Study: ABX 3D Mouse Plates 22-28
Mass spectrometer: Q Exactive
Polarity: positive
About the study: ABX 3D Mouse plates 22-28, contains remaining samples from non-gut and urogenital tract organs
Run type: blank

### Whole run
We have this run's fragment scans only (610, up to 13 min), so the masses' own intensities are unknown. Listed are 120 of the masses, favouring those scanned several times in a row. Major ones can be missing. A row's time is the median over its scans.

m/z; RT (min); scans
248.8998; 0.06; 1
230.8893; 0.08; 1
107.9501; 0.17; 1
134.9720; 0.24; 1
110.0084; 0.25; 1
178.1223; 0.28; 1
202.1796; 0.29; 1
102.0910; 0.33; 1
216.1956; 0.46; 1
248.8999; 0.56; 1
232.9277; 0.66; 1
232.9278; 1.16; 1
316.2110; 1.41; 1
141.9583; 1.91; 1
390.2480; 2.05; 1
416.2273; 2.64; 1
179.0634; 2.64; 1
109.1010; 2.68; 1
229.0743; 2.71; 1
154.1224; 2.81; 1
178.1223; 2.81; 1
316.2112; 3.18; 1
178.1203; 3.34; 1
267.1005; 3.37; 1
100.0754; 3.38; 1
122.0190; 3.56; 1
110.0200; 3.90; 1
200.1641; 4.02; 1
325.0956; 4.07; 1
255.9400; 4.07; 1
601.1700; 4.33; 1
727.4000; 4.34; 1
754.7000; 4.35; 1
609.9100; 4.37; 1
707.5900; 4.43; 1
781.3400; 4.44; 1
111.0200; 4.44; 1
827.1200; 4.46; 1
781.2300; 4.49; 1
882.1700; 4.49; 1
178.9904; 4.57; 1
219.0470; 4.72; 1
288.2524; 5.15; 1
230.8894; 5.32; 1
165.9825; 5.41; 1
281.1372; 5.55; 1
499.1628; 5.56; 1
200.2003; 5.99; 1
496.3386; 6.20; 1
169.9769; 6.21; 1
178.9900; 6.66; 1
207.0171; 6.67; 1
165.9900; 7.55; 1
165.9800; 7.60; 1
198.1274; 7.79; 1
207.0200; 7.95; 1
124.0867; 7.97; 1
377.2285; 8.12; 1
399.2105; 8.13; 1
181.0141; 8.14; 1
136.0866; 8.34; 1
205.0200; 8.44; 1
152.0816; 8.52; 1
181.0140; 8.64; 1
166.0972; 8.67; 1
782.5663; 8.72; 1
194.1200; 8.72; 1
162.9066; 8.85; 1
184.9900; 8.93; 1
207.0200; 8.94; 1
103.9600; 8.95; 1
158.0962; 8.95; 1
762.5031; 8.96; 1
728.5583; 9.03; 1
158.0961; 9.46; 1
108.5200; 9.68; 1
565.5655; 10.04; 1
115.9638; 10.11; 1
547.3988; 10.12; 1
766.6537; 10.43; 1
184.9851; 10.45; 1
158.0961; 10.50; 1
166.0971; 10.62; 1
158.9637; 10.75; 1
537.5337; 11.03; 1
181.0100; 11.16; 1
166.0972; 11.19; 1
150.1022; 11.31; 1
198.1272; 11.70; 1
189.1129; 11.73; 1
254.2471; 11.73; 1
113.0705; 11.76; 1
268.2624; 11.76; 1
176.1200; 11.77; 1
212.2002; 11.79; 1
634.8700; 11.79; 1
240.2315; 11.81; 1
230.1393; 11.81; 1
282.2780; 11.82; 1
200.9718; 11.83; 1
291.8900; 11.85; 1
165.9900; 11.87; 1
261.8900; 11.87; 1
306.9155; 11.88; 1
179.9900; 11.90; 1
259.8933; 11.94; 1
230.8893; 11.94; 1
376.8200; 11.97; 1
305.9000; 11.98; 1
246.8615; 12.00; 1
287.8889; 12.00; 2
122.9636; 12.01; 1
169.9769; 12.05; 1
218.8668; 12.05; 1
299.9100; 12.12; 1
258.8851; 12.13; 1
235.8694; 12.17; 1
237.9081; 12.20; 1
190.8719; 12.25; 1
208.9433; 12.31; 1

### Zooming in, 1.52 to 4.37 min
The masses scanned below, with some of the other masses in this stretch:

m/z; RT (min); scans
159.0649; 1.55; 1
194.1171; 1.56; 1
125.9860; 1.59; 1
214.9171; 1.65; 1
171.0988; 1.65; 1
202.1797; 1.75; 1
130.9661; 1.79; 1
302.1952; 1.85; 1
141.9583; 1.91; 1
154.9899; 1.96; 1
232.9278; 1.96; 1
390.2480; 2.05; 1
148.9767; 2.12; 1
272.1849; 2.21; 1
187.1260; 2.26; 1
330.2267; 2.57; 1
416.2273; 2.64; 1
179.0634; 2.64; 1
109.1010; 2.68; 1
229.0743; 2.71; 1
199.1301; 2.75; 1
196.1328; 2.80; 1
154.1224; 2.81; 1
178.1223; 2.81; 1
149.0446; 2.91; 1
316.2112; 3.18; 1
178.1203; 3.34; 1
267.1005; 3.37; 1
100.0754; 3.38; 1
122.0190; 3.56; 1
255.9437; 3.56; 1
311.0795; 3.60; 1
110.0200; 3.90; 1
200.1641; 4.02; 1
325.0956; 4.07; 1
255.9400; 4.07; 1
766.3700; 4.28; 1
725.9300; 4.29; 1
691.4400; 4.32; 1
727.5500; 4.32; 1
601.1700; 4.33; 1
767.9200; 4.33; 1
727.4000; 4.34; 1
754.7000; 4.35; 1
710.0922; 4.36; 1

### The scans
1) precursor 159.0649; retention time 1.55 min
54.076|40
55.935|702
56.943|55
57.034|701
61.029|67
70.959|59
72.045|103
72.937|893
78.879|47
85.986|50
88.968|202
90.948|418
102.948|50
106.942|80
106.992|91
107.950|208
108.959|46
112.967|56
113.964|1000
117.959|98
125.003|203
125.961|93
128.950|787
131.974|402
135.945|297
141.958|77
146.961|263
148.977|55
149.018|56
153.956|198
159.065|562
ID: Tentative composition C7H11O4+. This scan alone may not settle the call. Some main peaks are unassigned, so the spectrum may be mixed.

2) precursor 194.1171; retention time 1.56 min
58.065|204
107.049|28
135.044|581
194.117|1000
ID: Neutral losses: C3H9N to 135.044. Assigned product ions: 135.044 C8H7O2+, 58.065 C3H8N+. Tentatively (4-carboxyphenyl)methyl-trimethylazanium, C[N+](C)(C)Cc1ccc(C(=O)O)cc1 (C11H16NO2, [M]+).
Candidates for C11H16NO2 [M]+, with the chance of each: (4-carboxyphenyl)methyl-trimethylazanium, C[N+](C)(C)Cc1ccc(C(=O)O)cc1, p=0.58; (3-carboxyphenyl)methyl-trimethylazanium, C[N+](C)(C)Cc1cccc(C(=O)O)c1, p=0.06; not listed, p=0.36

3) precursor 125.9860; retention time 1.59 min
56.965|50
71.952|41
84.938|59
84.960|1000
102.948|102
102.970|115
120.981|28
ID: Likely inorganic or metal-containing ion.

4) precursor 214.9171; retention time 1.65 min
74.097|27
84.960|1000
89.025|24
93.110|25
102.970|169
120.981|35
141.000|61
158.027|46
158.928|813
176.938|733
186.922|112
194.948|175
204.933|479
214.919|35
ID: Likely inorganic or metal-containing ion.

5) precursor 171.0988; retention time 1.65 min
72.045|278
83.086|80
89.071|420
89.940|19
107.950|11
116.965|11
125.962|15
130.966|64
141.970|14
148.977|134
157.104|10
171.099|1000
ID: No formula scored well. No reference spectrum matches.

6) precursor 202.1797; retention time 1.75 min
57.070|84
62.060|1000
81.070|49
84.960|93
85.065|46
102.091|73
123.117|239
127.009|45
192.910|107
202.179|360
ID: Assigned product ions: 123.117 C9H15+, 102.091 C5H12NO+, 85.065 C5H9O+, 81.070 C6H9+, 62.060 C2H8NO+, 57.070 C4H9+. Likely 4-Hydroxy-1-(2-hydroxyethyl)-2,2,6,6-tetramethylpiperidine, CC1(C)CC(O)CC(C)(C)N1CCO (C11H23NO2, [M+H]+).
Candidates for C11H23NO2 [M+H]+, with the chance of each: 4-Hydroxy-1-(2-hydroxyethyl)-2,2,6,6-tetramethylpiperidine, CC1(C)CC(O)CC(C)(C)N1CCO, p=0.84; not listed, p=0.16

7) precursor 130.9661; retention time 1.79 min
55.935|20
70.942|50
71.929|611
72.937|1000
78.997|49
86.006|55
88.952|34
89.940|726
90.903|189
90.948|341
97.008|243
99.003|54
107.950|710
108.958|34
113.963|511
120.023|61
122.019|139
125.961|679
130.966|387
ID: Likely iron adduct ion: FeC2H5NO2+.

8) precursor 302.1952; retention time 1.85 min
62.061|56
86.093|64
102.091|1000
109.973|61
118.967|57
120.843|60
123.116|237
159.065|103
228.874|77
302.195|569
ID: C15H28NO5+; most likely C15H27NO5 as [M+H]+. No structure assigned.
Candidates for C15H27NO5 [M+H]+, with the chance of each: CC1(C)CC(OC(=O)CCC(=O)O)CC(C)(C)N1CCO, p=0.44; not listed, p=0.56

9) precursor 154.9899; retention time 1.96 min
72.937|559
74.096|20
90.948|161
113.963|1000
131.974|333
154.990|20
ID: Likely inorganic or metal-containing ion.

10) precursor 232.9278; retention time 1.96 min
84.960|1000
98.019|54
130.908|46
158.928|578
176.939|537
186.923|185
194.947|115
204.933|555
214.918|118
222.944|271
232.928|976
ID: Likely inorganic or metal-containing ion.

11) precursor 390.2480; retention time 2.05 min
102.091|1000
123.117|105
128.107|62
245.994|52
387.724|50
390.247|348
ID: Tentative composition C19H36NO7+. This scan alone may not settle the call.

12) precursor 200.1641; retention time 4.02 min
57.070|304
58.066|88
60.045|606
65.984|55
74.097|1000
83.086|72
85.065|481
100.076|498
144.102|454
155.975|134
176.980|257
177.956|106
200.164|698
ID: Fragments: 100.076 C5H10NO+, 74.097 C4H12N+, 60.045 C2H6NO+. The ion is C11H22NO2+.

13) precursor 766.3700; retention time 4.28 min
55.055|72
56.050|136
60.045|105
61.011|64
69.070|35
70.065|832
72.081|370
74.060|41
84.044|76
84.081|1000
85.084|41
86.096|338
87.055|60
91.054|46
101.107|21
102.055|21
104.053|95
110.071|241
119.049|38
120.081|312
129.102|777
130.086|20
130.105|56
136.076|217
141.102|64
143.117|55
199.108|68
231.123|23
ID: Fragments with one fitting formula: 120.081 C8H10N+, 86.096 C5H12N+, 84.081 C5H10N+, 72.081 C4H10N+, 70.065 C4H8N+. No formula scored well. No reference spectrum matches.

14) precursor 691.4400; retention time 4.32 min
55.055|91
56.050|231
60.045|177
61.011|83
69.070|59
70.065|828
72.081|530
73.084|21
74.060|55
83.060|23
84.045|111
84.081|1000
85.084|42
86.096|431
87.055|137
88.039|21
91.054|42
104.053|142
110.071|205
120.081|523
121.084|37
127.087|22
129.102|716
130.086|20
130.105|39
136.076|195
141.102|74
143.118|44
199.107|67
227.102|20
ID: Fragments with one fitting formula: 120.081 C8H10N+, 86.096 C5H12N+, 84.081 C5H10N+, 72.081 C4H10N+, 70.065 C4H8N+. No formula scored well. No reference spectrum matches.

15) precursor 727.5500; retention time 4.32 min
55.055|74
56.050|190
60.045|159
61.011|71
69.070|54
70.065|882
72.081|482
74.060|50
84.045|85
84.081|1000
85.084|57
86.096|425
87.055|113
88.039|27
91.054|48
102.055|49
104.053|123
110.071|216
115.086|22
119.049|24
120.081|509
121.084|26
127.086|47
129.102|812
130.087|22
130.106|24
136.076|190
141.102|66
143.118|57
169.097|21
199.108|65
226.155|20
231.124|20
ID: Fragments with one fitting formula: 120.081 C8H10N+, 86.096 C5H12N+, 84.081 C5H10N+, 72.081 C4H10N+, 70.065 C4H8N+. No formula scored well. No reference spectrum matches.

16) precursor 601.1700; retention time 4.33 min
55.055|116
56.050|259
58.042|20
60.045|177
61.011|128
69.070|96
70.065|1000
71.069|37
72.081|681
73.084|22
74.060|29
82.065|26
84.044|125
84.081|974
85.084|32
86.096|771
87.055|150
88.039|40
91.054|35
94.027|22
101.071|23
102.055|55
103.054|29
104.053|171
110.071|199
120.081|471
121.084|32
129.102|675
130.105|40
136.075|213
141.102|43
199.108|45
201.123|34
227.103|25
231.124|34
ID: Fragments with one fitting formula: 120.081 C8H10N+, 86.096 C5H12N+, 84.081 C5H10N+, 72.081 C4H10N+, 70.065 C4H8N+. No formula scored well. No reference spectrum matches.

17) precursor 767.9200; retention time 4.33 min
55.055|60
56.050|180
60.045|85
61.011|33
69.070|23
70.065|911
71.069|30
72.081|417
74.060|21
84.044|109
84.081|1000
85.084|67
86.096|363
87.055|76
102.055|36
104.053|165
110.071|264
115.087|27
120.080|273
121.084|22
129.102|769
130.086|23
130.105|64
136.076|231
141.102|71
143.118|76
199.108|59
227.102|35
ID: Fragments with one fitting formula: 120.080 C8H10N+, 86.096 C5H12N+, 84.081 C5H10N+, 72.081 C4H10N+, 70.065 C4H8N+. No formula scored well. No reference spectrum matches.

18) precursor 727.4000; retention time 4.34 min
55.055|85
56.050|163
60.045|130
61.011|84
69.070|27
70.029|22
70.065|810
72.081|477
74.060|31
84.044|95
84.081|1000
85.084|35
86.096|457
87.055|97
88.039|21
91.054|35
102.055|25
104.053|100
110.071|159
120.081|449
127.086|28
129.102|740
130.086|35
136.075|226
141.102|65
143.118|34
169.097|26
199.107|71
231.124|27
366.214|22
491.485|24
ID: Fragments with one fitting formula: 120.081 C8H10N+, 86.096 C5H12N+, 84.081 C5H10N+, 72.081 C4H10N+, 70.065 C4H8N+. No formula scored well. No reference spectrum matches.

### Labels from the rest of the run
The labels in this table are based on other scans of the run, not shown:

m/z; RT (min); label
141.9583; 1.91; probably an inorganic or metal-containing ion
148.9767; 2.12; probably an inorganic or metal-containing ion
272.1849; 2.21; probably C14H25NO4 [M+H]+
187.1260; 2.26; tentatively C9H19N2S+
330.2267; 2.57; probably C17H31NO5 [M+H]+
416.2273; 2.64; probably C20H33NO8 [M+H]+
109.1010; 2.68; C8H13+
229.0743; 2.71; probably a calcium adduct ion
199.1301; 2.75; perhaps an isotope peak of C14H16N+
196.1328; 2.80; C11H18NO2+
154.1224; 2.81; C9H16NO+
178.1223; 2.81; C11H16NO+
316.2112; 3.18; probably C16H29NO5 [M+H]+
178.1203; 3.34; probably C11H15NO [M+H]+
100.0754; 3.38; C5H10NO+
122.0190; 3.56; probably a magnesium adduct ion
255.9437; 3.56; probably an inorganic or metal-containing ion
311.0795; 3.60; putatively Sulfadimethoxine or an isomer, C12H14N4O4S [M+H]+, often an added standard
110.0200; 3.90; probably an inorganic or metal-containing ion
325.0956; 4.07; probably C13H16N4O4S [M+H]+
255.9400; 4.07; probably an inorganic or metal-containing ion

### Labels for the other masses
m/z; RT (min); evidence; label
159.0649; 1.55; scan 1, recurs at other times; tentatively C7H11O4+ (the spectrum may be mixed) (perhaps background, or a peak's tail)
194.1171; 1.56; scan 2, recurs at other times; tentatively (4-carboxyphenyl)methyl-trimethylazanium, C11H16NO2 [M]+, usually a lab contaminant (perhaps background, or a peak's tail)
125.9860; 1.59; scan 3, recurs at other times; probably an inorganic or metal-containing ion (perhaps background, or a peak's tail)
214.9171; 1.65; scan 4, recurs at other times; probably an inorganic or metal-containing ion (perhaps background, or a peak's tail)
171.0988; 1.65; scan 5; unassigned
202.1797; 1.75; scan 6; likely 4-Hydroxy-1-(2-hydroxyethyl)-2,2,6,6-tetramethylpiperidine, C11H23NO2 [M+H]+, usually a lab contaminant
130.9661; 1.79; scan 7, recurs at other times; probably an iron adduct ion (perhaps background, or a peak's tail)
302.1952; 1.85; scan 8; probably C15H27NO5 [M+H]+
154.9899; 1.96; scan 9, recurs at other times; probably an inorganic or metal-containing ion (perhaps background, or a peak's tail)
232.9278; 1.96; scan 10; probably an inorganic or metal-containing ion
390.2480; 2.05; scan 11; tentatively C19H36NO7+
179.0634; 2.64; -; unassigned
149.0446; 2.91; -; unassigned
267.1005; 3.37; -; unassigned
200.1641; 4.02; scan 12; C11H22NO2+
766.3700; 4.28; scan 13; unassigned
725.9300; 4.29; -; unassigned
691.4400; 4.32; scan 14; unassigned
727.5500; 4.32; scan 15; unassigned
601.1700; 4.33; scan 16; unassigned
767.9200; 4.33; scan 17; unassigned
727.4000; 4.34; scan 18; unassigned
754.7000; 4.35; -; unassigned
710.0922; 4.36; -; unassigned